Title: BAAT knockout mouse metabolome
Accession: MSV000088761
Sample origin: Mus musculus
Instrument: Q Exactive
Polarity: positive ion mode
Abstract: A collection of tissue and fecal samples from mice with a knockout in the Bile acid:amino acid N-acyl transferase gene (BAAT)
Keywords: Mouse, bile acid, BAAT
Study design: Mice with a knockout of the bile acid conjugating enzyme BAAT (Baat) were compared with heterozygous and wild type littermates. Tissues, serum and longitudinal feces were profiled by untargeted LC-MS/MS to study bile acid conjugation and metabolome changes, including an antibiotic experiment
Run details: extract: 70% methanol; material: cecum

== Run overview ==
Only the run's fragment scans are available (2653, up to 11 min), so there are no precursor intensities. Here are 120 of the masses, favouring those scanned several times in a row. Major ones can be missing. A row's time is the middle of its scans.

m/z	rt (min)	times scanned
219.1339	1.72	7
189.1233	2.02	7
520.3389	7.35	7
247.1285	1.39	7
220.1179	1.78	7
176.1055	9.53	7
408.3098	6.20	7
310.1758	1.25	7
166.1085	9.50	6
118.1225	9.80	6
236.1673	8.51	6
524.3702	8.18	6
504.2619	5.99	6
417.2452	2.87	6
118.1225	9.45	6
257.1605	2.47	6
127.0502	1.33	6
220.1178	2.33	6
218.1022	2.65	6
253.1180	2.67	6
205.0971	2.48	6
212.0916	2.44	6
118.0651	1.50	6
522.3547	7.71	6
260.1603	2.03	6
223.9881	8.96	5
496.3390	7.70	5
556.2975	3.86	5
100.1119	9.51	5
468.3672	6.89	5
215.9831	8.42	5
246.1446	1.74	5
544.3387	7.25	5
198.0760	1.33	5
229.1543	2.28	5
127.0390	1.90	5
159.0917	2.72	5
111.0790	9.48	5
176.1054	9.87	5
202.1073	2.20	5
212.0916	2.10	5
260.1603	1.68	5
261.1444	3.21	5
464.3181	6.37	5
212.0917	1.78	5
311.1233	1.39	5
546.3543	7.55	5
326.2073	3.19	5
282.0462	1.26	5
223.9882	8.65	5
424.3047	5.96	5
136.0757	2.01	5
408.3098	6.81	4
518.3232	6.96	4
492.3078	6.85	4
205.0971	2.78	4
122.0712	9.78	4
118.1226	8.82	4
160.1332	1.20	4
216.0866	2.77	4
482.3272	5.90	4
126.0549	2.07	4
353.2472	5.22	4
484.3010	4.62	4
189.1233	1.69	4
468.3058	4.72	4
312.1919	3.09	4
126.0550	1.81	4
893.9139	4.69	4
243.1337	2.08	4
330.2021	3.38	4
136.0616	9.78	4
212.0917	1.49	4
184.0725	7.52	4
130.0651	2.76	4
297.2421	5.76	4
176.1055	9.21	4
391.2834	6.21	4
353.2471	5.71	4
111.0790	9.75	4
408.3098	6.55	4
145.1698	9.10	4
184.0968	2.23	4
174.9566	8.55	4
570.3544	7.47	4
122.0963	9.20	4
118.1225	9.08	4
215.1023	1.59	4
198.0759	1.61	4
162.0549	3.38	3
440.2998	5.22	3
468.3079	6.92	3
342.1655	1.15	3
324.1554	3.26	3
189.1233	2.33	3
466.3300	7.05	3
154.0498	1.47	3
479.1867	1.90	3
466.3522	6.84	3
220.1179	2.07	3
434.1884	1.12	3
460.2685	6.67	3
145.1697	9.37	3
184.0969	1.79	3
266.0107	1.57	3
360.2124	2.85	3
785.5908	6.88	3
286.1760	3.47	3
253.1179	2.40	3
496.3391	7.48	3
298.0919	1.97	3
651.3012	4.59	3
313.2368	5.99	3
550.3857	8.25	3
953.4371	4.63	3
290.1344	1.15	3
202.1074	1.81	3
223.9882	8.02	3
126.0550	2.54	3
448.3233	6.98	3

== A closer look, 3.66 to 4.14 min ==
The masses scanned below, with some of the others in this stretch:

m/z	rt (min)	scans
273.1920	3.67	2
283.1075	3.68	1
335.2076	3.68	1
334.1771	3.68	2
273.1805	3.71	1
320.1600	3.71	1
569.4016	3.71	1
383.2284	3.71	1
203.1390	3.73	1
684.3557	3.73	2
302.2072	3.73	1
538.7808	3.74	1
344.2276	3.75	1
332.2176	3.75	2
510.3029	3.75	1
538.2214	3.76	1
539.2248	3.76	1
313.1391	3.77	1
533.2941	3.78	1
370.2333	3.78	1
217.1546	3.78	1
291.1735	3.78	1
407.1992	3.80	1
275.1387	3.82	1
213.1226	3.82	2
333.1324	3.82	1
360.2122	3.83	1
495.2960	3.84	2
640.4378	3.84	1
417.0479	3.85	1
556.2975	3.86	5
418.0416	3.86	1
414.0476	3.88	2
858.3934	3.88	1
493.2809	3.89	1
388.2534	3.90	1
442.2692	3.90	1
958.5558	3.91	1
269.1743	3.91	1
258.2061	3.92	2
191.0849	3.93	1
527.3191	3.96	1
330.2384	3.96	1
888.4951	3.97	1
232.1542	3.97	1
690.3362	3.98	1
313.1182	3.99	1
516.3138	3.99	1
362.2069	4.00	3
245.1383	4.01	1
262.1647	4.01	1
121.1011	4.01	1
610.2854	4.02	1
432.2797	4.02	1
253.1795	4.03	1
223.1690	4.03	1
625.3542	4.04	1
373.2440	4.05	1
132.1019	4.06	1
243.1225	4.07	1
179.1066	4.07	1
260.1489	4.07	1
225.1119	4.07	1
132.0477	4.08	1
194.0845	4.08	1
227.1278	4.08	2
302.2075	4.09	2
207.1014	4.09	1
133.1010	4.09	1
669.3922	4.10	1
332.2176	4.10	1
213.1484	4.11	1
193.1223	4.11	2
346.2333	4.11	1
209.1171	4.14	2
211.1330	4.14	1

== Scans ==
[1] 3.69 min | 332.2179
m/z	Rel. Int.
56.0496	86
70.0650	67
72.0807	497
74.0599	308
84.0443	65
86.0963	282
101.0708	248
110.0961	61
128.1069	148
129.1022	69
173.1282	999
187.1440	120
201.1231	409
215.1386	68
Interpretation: Likely formula C15H29N3O5 ([M+H]+, ion C15H30N3O5+). (p = 0.98).
Annotated peaks:
56.0496 = C3H6N+
70.0650 = C4H8N+
72.0807 = C4H10N+
74.0599 = C3H8NO+
84.0443 = C4H6NO+
86.0963 = C5H12N+
101.0708 = C4H9N2O+
110.0961 = C7H12N+
128.1069 = C7H14NO+
129.1022 = C6H13N2O+
173.1282 = C8H17N2O2+
187.1440 = C9H19N2O2+
201.1231 = C9H17N2O3+
215.1386 = C10H19N2O3+
Structure candidates for C15H29N3O5 [M+H]+, most likely first:
Thr-Val-Leu, CC(C)CC(NC(=O)C(NC(=O)C(N)C(C)O)C(C)C)C(=O)O (0.20)
Thr-Val-Ile, CCC(C)C(NC(=O)C(NC(=O)C(N)C(C)O)C(C)C)C(=O)O (0.14)
none of these (0.66)

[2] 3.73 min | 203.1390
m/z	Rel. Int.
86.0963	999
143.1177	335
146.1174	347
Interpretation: [M+H]+ of C9H18N2O3; a weak lead is methyl (2S)-2-[(2-aminoacetyl)amino]-4-methylpentanoate, COC(=O)C(CC(C)C)NC(=O)CN or something close to it. (p = 0.66). Class: Carboxylic acids and derivatives.
Annotated peaks:
86.0963 = C5H12N+
143.1177 = C7H15N2O+ (loss of C2H4O2)
146.1174 = C7H16NO2+ (loss of C2H3NO)

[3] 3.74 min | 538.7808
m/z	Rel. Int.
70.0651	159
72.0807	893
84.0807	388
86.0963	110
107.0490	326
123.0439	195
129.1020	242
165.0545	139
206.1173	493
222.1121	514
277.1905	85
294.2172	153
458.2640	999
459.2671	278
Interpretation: Small ions: 129.1020 C6H13N2O+, 123.0439 C7H7O2+, 107.0490 C7H7O+, 86.0963 C5H12N+, 84.0807 C5H10N+, 72.0807 C4H10N+, 70.0651 C4H8N+.

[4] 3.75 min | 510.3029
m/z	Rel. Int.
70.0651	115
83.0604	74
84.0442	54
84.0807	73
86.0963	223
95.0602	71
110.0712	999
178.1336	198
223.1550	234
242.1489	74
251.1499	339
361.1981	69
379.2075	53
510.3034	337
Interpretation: Likely formula C23H39N7O6 ([M+H]+, ion C23H40N7O6+). (p = 0.75).
Annotated peaks:
70.0651 = C4H8N+
83.0604 = C4H7N2+
84.0442 = C4H6NO+
84.0807 = C5H10N+
86.0963 = C5H12N+
95.0602 = C5H7N2+
110.0712 = C5H8N3+
178.1336 = C10H16N3+
223.1550 = C11H19N4O+
242.1489 = C11H20N3O3+
251.1499 = C12H19N4O2+
361.1981 = C17H25N6O3+
379.2075 = C17H27N6O4+
510.3034 = precursor

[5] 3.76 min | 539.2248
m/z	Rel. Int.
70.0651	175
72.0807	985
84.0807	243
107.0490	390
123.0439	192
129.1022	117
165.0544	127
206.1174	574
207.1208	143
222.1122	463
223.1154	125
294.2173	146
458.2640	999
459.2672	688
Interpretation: Likely formula C25H35N3O8S ([M+H]+, ion C25H36N3O8S+). What was isolated is the M+1 isotope of that ion. (p = 0.85)

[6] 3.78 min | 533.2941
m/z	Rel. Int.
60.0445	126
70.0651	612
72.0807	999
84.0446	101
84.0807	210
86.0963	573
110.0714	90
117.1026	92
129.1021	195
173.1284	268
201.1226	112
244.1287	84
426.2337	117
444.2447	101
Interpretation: Ion formula probably C22H41N6O9+. (p = 0.56).
Annotated peaks:
60.0445 = C2H6NO+
70.0651 = C4H8N+
72.0807 = C4H10N+
84.0446 = C4H6NO+
84.0807 = C5H10N+
86.0963 = C5H12N+
110.0714 = C5H8N3+
117.1026 = C5H13N2O+
129.1021 = C6H13N2O+
173.1284 = C8H17N2O2+
201.1226 = C9H17N2O3+
244.1287 = C10H18N3O4+
426.2337 = C19H32N5O6+
444.2447 = C19H34N5O7+ (loss of C3H7NO2)

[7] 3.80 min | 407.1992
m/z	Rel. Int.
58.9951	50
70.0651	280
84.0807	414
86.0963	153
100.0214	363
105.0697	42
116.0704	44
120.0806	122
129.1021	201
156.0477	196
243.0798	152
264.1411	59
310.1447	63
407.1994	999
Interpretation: Ranked ion formulas (unconfirmed): C21H31N2O4S+, score 0.61. If right, neutral C21H30N2O4S, [M+H]+. Assuming C21H31N2O4S+: fragment formulas: 310.1447 C19H20NO3+, 264.1411 C15H22NOS+, 243.0798 C10H15N2O3S+, 156.0477 C7H10NOS+, 129.1021 C6H13N2O+, 120.0806 C8H10N+, 116.0704 C5H10NO2+, 105.0697 C8H9+, 100.0214 C4H6NS+, 86.0963 C5H12N+, 84.0807 C5H10N+, 70.0651 C4H8N+, 58.9951 C2H3S+.

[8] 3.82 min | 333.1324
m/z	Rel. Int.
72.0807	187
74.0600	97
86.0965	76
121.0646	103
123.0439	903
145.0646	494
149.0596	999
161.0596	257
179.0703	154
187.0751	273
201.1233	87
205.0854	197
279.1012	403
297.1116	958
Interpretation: Ion formula probably C18H21O6+. This scan alone may not settle the call. (p = 0.86).
Annotated peaks:
121.0646 = C8H9O+
123.0439 = C7H7O2+
145.0646 = C10H9O+
149.0596 = C9H9O2+
161.0596 = C10H9O2+
179.0703 = C10H11O3+
187.0751 = C12H11O2+
205.0854 = C12H13O3+
279.1012 = C18H15O3+ (loss of 3 H2O)
297.1116 = C18H17O4+ (loss of 2 H2O)

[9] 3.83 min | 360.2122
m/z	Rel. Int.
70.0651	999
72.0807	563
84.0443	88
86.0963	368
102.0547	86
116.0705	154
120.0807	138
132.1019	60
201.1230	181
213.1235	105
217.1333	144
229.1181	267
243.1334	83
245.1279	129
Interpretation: Likely formula C16H29N3O6 ([M+H]+, ion C16H30N3O6+). (p = 0.93).
Annotated peaks:
70.0651 = C4H8N+
72.0807 = C4H10N+
84.0443 = C4H6NO+
86.0963 = C5H12N+
102.0547 = C4H8NO2+
116.0705 = C5H10NO2+
120.0807 = C8H10N+
132.1019 = C6H14NO2+
201.1230 = C9H17N2O3+
213.1235 = C10H17N2O3+
217.1333 = C13H17N2O+
229.1181 = C10H17N2O4+
243.1334 = C11H19N2O4+
245.1279 = C14H17N2O2+
Structure candidates for C16H29N3O6 [M+H]+, most likely first:
Val-Glu-Ile, CCC(C)C(NC(=O)C(CCC(=O)O)NC(=O)C(N)C(C)C)C(=O)O (0.07)
Glu-Val-Ile, CCC(C)C(NC(=O)C(NC(=O)C(N)CCC(=O)O)C(C)C)C(=O)O (0.03)
none of these (0.90)

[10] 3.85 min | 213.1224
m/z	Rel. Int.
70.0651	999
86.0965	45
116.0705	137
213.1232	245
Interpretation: [M+H]+ of C10H16N2O3; a weak lead is Pro-Pro, O=C(O)C1CCCN1C(=O)C1CCCN1 or something close to it. (p = 0.59).
Annotated peaks:
70.0651 = C4H8N+
86.0965 = C5H12N+
116.0705 = C5H10NO2+ (loss of C5H7NO)
213.1232 = precursor

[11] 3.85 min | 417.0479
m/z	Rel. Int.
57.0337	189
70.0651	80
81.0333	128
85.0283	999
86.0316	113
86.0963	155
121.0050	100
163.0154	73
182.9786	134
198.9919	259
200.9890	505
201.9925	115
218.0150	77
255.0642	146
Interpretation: Small ions: 86.0963 C5H12N+, 85.0283 C4H5O2+, 81.0333 C5H5O+, 70.0651 C4H8N+, 57.0337 C3H5O+.

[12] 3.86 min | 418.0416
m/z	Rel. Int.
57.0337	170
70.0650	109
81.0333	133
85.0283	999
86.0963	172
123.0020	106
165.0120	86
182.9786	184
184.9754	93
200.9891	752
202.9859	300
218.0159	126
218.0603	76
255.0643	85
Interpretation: Small ions: 86.0963 C5H12N+, 85.0283 C4H5O2+, 81.0333 C5H5O+, 70.0650 C4H8N+, 57.0337 C3H5O+.

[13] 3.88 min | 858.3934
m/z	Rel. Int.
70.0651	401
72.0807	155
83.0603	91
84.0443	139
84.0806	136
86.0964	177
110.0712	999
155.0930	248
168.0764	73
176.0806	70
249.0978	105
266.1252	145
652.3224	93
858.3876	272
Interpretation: Ion formula probably C35H60N11O10S2+. (p = 0.70).
Annotated peaks:
70.0651 = C4H8N+
72.0807 = C4H10N+
83.0603 = C4H7N2+
84.0443 = C4H6NO+
84.0806 = C5H10N+
86.0964 = C5H12N+
110.0712 = C5H8N3+
155.0930 = C6H11N4O+
168.0764 = C7H10N3O2+
266.1252 = C11H16N5O3+
858.3876 = precursor

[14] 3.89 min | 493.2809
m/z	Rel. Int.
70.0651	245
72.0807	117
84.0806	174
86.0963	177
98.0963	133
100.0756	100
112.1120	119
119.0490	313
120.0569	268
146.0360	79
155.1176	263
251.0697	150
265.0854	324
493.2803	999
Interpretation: Likely formula C28H36N4O4 ([M+H]+, ion C28H37N4O4+). (p = 0.77).
Annotated peaks:
70.0651 = C4H8N+
72.0807 = C4H10N+
84.0806 = C5H10N+
86.0963 = C5H12N+
98.0963 = C6H12N+
100.0756 = C5H10NO+
112.1120 = C7H14N+
119.0490 = C8H7O+
120.0569 = C8H8O+•
146.0360 = C9H6O2+•
155.1176 = C8H15N2O+
251.0697 = C16H11O3+
265.0854 = C17H13O3+
493.2803 = precursor
Structure candidates for C28H36N4O4 [M+H]+, most likely first:
O=C1C2c3cc(ccc3OC2c2ccc(O)cc2)C2CC(O)=NCCCN1CCCCNCCCN2 (0.24)
O=C1CC2NCCCNCCCCN(CCCN1)C(=O)C=Cc1ccc(O)c(c1)Oc1ccc2cc1 (0.20)
O=C1CC2NCCCNCCCCN(CCCN1)C(=O)C1c3c(cccc32)OC1c1ccc(O)cc1 (0.06)
O=C1CC2NCCCCNCCCN(CCCN1)C(=O)C1c3cc2ccc3OC1c1ccc(O)cc1 (0.03)
none of these (0.47)

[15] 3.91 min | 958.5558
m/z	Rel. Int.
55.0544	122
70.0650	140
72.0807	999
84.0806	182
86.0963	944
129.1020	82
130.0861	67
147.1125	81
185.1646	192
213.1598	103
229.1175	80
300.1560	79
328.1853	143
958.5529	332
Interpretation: Ion formula probably C42H76N11O14+. (p = 0.89).
Annotated peaks:
55.0544 = C4H7+
70.0650 = C4H8N+
72.0807 = C4H10N+
84.0806 = C5H10N+
86.0963 = C5H12N+
129.1020 = C6H13N2O+
130.0861 = C6H12NO2+
147.1125 = C6H15N2O2+
185.1646 = C10H21N2O+
213.1598 = C11H21N2O2+
229.1175 = C10H17N2O4+
328.1853 = C15H26N3O5+
958.5529 = precursor

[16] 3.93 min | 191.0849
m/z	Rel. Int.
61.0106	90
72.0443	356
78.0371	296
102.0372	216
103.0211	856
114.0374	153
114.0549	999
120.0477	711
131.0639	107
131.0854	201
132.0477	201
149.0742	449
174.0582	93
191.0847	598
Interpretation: Likely formula C7H14N2O2S ([M+H]+, ion C7H15N2O2S+). (p = 0.89). Class: Carboxylic acids and derivatives.
Annotated peaks:
61.0106 = C2H5S+
72.0443 = C3H6NO+
78.0371 = C2H8NS+
102.0372 = C4H8NS+ (loss of C3H7NO2)
103.0211 = C4H7OS+ (loss of C3H8N2O)
114.0374 = C5H8NS+ (loss of C2H7NO2)
114.0549 = C5H8NO2+ (loss of C2H7NS)
120.0477 = C4H10NOS+ (loss of C3H5NO)
131.0639 = C5H11N2S+ (loss of C2H4O2)
132.0477 = C5H10NOS+ (loss of C2H5NO)
149.0742 = C5H13N2OS+ (loss of C2H2O)
174.0582 = C7H12NO2S+ (loss of NH3)
191.0847 = precursor
Structure candidates for C7H14N2O2S [M+H]+, most likely first:
S-[2-(3-aminopropanoylamino)ethyl] ethanethioate, CC(=O)SCCNC(=O)CCN (0.38)
CC(=O)NCCC(=O)SCCN (in silico) (0.04)
none of these (0.58)

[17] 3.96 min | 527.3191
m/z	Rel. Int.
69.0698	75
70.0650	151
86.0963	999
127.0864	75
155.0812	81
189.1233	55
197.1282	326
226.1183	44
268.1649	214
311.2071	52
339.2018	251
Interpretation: [M+H]+ of C24H42N6O7; a weak lead is CC(C)CC(NC(=O)CNC(=O)C(CC(C)C)NC(=O)C1CCCN1)C(=O)NCC(=O)NC(C)C(=O)O or something close to it. This scan alone may not settle the call. (p = 0.50).
Annotated peaks:
69.0698 = C5H9+
70.0650 = C4H8N+
86.0963 = C5H12N+
127.0864 = C6H11N2O+
155.0812 = C7H11N2O2+
189.1233 = C8H17N2O3+
197.1282 = C10H17N2O2+
226.1183 = C10H16N3O3+
268.1649 = C13H22N3O3+
339.2018 = C16H27N4O4+

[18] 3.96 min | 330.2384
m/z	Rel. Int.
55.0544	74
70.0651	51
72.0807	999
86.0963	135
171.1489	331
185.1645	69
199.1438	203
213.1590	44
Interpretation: Likely formula C16H31N3O4 ([M+H]+, ion C16H32N3O4+). (p = 0.99).
Annotated peaks:
55.0544 = C4H7+
70.0651 = C4H8N+
72.0807 = C4H10N+
86.0963 = C5H12N+
171.1489 = C9H19N2O+
185.1645 = C10H21N2O+
199.1438 = C10H19N2O2+
213.1590 = C11H21N2O2+
Structure candidates for C16H31N3O4 [M+H]+, most likely first:
Val-Val-Leu, CC(C)CC(NC(=O)C(NC(=O)C(N)C(C)C)C(C)C)C(=O)O (0.29)
Val-Val-Ile, CCC(C)C(NC(=O)C(NC(=O)C(N)C(C)C)C(C)C)C(=O)O (0.18)
none of these (0.53)

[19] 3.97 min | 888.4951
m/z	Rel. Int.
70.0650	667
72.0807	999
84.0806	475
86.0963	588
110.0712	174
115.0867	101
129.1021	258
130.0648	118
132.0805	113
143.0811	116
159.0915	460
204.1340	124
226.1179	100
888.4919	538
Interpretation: Small ions: 159.0915 C10H11N2+, 143.0811 C6H11N2O2+, 132.0805 C9H10N+, 130.0648 C9H8N+, 129.1021 C6H13N2O+, 115.0867 C5H11N2O+, 110.0712 C5H8N3+, 86.0963 C5H12N+, 84.0806 C5H10N+, 72.0807 C4H10N+, 70.0650 C4H8N+.

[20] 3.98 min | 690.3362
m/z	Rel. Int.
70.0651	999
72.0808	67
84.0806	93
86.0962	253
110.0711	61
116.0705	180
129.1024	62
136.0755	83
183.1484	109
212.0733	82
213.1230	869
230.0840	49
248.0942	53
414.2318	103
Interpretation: Likely formula C30H51N5O11S ([M+H]+, ion C30H52N5O11S+). (p = 0.89).
Annotated peaks:
70.0651 = C4H8N+
72.0808 = C4H10N+
84.0806 = C5H10N+
86.0962 = C5H12N+
110.0711 = C5H8N3+
116.0705 = C5H10NO2+
129.1024 = C6H13N2O+
136.0755 = C8H10NO+
183.1484 = C10H19N2O+
212.0733 = C10H14NO2S+
213.1230 = C10H17N2O3+
230.0840 = C10H16NO3S+
248.0942 = C10H18NO4S+
Structure candidates for C30H51N5O11S [M+H]+, most likely first:
CSCCC(NCC(=O)C(O)C(O)C(O)CO)C(=O)NC(C)C(=O)NC(CC(C)C)C(=O)N1CCCC1C(=O)N1CCCC1C(=O)O (in silico) (0.20)
none of these (0.80)

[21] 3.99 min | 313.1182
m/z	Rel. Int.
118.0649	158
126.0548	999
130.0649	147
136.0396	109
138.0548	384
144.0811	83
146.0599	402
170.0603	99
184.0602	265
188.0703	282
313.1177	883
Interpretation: [M+H]+ of C17H16N2O4; best candidate, uncertain: Calipyridone C, Cc1cc(O)cc(=O)n1C(Cc1c[nH]c2ccccc12)C(=O)O. (p = 0.53).
Annotated peaks:
118.0649 = C8H8N+
126.0548 = C6H8NO2+
130.0649 = C9H8N+
136.0396 = C7H6NO2+
138.0548 = C7H8NO2+
144.0811 = C10H10N+
146.0599 = C9H8NO+
170.0603 = C11H8NO+
184.0602 = C8H10NO4+
188.0703 = C11H10NO2+
313.1177 = precursor
Structure candidates for C17H16N2O4 [M+H]+, most likely first:
Calipyridone C, Cc1cc(O)cc(=O)n1C(Cc1c[nH]c2ccccc12)C(=O)O (0.53)
none of these (0.47)

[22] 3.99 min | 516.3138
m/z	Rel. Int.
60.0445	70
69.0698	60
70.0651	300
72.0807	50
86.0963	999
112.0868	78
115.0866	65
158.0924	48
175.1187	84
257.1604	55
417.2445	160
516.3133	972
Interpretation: Likely formula C22H41N7O7 ([M+H]+, ion C22H42N7O7+). (p = 0.85).
Annotated peaks:
60.0445 = C2H6NO+
69.0698 = C5H9+
70.0651 = C4H8N+
72.0807 = C4H10N+
86.0963 = C5H12N+
112.0868 = C5H10N3+
115.0866 = C5H11N2O+
158.0924 = C6H12N3O2+
175.1187 = C6H15N4O2+
257.1604 = C11H21N4O3+
417.2445 = C17H33N6O6+ (loss of C5H9NO)
516.3133 = precursor

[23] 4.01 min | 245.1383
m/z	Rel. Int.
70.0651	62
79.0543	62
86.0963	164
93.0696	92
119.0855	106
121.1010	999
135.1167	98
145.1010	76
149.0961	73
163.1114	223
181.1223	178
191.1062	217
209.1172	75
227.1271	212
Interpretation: Neutral losses: H2O to 227.1271, 3 H2O to 191.1062, CH2O2 + H2O to 181.1223. Small ions: 135.1167 C10H15+, 121.1010 C9H13+, 93.0696 C7H9+, 86.0963 C5H12N+, 79.0543 C6H7+, 70.0651 C4H8N+.

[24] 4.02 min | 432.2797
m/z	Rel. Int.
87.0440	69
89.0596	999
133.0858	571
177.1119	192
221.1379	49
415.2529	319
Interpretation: [M+NH4]+ of C18H38O10, probably Nonaethylene glycol, OCCOCCOCCOCCOCCOCCOCCOCCOCCO. (p = 0.88). Class: Organooxygen compounds.
Annotated peaks:
87.0440 = C4H7O2+
89.0596 = C4H9O2+
133.0858 = C6H13O3+
177.1119 = C8H17O4+
221.1379 = C10H21O5+
415.2529 = C18H39O10+ (loss of NH3)
Structure candidates for C18H38O10 [M+NH4]+, most likely first:
Nonaethylene glycol, OCCOCCOCCOCCOCCOCCOCCOCCOCCO (0.88)
none of these (0.12)

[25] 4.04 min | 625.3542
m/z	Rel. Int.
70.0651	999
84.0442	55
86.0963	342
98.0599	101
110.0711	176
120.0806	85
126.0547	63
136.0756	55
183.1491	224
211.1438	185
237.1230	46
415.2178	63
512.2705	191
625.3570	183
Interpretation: Likely formula C29H48N6O9 ([M+H]+, ion C29H49N6O9+). (p = 0.88). Class: Polypeptides.
Annotated peaks:
70.0651 = C4H8N+
84.0442 = C4H6NO+
86.0963 = C5H12N+
98.0599 = C5H8NO+
110.0711 = C5H8N3+
120.0806 = C8H10N+
126.0547 = C6H8NO2+
136.0756 = C8H10NO+
183.1491 = C10H19N2O+
211.1438 = C11H19N2O2+
237.1230 = C12H17N2O3+
415.2178 = C18H31N4O7+
512.2705 = C23H38N5O8+
625.3570 = precursor

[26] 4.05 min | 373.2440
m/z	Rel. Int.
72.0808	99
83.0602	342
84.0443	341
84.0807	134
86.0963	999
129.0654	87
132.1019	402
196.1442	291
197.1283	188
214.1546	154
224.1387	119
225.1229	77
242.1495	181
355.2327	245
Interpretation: Likely formula C17H32N4O5 ([M+H]+, ion C17H33N4O5+). (p = 1.00).
Annotated peaks:
72.0808 = C4H10N+
83.0602 = C4H7N2+
84.0443 = C4H6NO+
84.0807 = C5H10N+
86.0963 = C5H12N+
129.0654 = C5H9N2O2+
132.1019 = C6H14NO2+
196.1442 = C10H18N3O+
197.1283 = C10H17N2O2+
214.1546 = C10H20N3O2+
224.1387 = C11H18N3O2+
225.1229 = C11H17N2O3+
242.1495 = C11H20N3O3+
355.2327 = C17H31N4O4+ (loss of H2O)
Structure candidates for C17H32N4O5 [M+H]+, most likely first:
Gln-Ile-Leu, CCC(C)C(NC(=O)C(N)CCC(N)=O)C(=O)NC(CC(C)C)C(=O)O (0.08)
Gln-Leu-Ile, CCC(C)C(NC(=O)C(CC(C)C)NC(=O)C(N)CCC(N)=O)C(=O)O (0.05)
Gln-Leu-Leu, CC(C)CC(NC(=O)C(CC(C)C)NC(=O)C(N)CCC(N)=O)C(=O)O (0.05)
none of these (0.82)

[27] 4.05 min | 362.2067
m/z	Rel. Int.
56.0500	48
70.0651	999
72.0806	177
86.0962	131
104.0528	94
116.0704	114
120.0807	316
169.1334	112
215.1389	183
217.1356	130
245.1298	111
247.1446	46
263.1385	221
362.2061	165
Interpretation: Likely formula C19H27N3O4 ([M+H]+, ion C19H28N3O4+). (p = 0.78).
Annotated peaks:
56.0500 = C3H6N+
70.0651 = C4H8N+
72.0806 = C4H10N+
86.0962 = C5H12N+
116.0704 = C5H10NO2+
120.0807 = C8H10N+
169.1334 = C9H17N2O+
215.1389 = C10H19N2O3+
247.1446 = C14H19N2O2+
263.1385 = C14H19N2O3+ (loss of C5H9NO)
362.2061 = precursor
Structure candidates for C19H27N3O4 [M+H]+, most likely first:
Pro-Phe-Val, CC(C)C(NC(=O)C(Cc1ccccc1)NC(=O)C1CCCN1)C(=O)O (0.09)
Phe-Pro-Val, CC(C)C(NC(=O)C1CCCN1C(=O)C(N)Cc1ccccc1)C(=O)O (0.03)
none of these (0.88)

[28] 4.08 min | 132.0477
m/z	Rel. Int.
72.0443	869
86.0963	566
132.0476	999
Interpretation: Small ions: 72.0443 C3H6NO+.

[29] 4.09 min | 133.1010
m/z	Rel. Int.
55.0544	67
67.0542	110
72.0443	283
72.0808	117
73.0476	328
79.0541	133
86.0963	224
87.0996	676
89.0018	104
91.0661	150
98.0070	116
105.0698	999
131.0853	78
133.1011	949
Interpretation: Neutral losses: C2H4 to 105.0698. Small ions: 131.0853 C10H11+, 105.0698 C8H9+, 79.0541 C6H7+, 67.0542 C5H7+, 55.0544 C4H7+.

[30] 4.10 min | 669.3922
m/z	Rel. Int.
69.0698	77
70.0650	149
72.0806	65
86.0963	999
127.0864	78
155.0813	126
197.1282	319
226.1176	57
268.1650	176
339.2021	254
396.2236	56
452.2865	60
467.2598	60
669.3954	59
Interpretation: Ion formula probably C30H53N8O9+. (p = 0.55).
Annotated peaks:
69.0698 = C5H9+
70.0650 = C4H8N+
72.0806 = C4H10N+
86.0963 = C5H12N+
127.0864 = C6H11N2O+
155.0813 = C7H11N2O2+
197.1282 = C10H17N2O2+
226.1176 = C10H16N3O3+
268.1650 = C13H22N3O3+
467.2598 = C21H35N6O6+
669.3954 = precursor

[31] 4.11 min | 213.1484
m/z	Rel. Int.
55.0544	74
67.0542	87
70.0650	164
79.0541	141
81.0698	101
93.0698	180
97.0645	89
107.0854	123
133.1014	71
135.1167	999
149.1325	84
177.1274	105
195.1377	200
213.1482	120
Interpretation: Neutral losses: H2O to 195.1377, 2 H2O to 177.1274. Small ions: 149.1325 C11H17+, 135.1167 C10H15+, 107.0854 C8H11+, 97.0645 C6H9O+, 93.0698 C7H9+, 81.0698 C6H9+, 79.0541 C6H7+, 67.0542 C5H7+, 55.0544 C4H7+.

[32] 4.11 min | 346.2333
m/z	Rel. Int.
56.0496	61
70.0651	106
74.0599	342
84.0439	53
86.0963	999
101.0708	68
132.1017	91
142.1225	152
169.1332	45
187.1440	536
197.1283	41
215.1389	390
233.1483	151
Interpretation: Likely formula C16H31N3O5 ([M+H]+, ion C16H32N3O5+). (p = 0.99). Class: Polypeptides.
Annotated peaks:
56.0496 = C3H6N+
70.0651 = C4H8N+
74.0599 = C3H8NO+
84.0439 = C4H6NO+
86.0963 = C5H12N+
101.0708 = C4H9N2O+
132.1017 = C6H14NO2+
142.1225 = C8H16NO+
169.1332 = C9H17N2O+
187.1440 = C9H19N2O2+
197.1283 = C10H17N2O2+
215.1389 = C10H19N2O3+
233.1483 = C10H21N2O4+
Structure candidates for C16H31N3O5 [M+H]+, most likely first:
Thr-Ile-Ile, CCC(C)C(NC(=O)C(NC(=O)C(N)C(C)O)C(C)CC)C(=O)O (0.13)
Thr-Ile-Leu, CCC(C)C(NC(=O)C(N)C(C)O)C(=O)NC(CC(C)C)C(=O)O (0.07)
Thr-Leu-Ile, CCC(C)C(NC(=O)C(CC(C)C)NC(=O)C(N)C(C)O)C(=O)O (0.05)
none of these (0.75)

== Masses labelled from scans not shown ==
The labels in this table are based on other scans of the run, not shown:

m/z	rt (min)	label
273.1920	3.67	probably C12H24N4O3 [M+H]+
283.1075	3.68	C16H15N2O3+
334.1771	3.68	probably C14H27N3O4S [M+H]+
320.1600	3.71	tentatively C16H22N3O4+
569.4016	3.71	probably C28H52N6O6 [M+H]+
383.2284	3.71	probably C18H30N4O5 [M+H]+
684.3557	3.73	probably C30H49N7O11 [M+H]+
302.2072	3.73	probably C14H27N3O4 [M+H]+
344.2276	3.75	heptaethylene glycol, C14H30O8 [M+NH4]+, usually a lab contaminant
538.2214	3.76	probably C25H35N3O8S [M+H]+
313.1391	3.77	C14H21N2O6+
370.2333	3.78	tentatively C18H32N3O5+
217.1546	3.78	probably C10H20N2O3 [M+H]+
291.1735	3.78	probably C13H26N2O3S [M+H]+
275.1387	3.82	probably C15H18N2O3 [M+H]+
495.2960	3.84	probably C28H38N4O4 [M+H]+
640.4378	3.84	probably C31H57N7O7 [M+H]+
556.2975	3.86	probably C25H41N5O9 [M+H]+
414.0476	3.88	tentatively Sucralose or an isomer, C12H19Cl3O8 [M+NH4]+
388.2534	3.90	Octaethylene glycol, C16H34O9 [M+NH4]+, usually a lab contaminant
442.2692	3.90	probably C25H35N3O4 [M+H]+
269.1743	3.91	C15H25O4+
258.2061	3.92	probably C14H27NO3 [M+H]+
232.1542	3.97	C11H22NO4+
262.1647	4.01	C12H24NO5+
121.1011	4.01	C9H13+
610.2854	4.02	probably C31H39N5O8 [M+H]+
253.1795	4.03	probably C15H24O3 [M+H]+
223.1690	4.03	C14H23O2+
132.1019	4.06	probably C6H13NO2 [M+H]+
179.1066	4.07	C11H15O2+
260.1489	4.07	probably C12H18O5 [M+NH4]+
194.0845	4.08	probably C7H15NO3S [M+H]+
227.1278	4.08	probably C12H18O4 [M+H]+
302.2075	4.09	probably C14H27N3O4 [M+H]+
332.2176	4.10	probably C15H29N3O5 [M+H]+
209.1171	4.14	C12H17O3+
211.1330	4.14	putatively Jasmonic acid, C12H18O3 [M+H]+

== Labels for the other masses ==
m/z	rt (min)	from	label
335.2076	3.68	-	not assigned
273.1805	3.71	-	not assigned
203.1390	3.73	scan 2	tentatively methyl (2S)-2-[(2-aminoacetyl)amino]-4-methylpentanoate or an isomer, C9H18N2O3 [M+H]+
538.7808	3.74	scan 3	not assigned
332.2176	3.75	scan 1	probably C15H29N3O5 [M+H]+
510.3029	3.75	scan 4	probably C23H39N7O6 [M+H]+
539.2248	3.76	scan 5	perhaps an isotope peak of C25H36N3O8S+
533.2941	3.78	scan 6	tentatively C22H41N6O9+
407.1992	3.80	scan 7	not assigned
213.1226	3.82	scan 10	tentatively Pro-Pro or an isomer, C10H16N2O3 [M+H]+
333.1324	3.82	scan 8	tentatively C18H21O6+
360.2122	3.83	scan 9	probably C16H29N3O6 [M+H]+
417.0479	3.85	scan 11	not assigned
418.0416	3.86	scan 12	not assigned
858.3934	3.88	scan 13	tentatively C35H60N11O10S2+
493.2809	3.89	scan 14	probably C28H36N4O4 [M+H]+
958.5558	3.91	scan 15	tentatively C42H76N11O14+
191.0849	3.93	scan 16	probably C7H14N2O2S [M+H]+
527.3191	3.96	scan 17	tentatively CC(C)CC(NC(=O)CNC(=O)C(CC(C)C)NC(=O)C1CCCN1)C(=O)NCC(=O)NC(C)C(=O)O or an isomer, C24H42N6O7 [M+H]+
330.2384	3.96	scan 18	probably C16H31N3O4 [M+H]+
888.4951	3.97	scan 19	not assigned
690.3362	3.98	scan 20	probably C30H51N5O11S [M+H]+
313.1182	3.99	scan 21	tentatively Calipyridone C, C17H16N2O4 [M+H]+
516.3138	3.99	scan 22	probably C22H41N7O7 [M+H]+
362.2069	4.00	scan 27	probably C19H27N3O4 [M+H]+
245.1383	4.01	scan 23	not assigned
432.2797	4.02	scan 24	likely Nonaethylene glycol, C18H38O10 [M+NH4]+, usually a lab contaminant
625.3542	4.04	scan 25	probably C29H48N6O9 [M+H]+
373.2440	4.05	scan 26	probably C17H32N4O5 [M+H]+
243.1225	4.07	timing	probably [M+H]+ of the molecule that gives 260.1489 (C12H18O5)
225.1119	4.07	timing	probably [M+H-H2O]+ of the molecule that gives 260.1489 (C12H18O5)
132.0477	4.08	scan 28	not assigned
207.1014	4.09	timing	probably [M+H-2H2O]+ of the molecule that gives 260.1489 (C12H18O5)
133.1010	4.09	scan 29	not assigned
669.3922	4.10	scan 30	tentatively C30H53N8O9+
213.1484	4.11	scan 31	not assigned
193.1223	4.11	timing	probably [M+H-H2O]+ of the molecule that gives 211.1330 (putatively Jasmonic acid)
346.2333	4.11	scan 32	probably C16H31N3O5 [M+H]+

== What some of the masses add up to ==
- At 4.07 min, 4 masses probably come from one molecule, C12H18O5: 260.1489 [M+NH4]+, 243.1225 [M+H]+, 225.1119 [M+H-H2O]+ and 207.1014 [M+H-2H2O]+.
- At 4.14 min, 2 masses probably come from one molecule, putatively Jasmonic acid (C12H18O3): 211.1330 [M+H]+ and 193.1223 [M+H-H2O]+.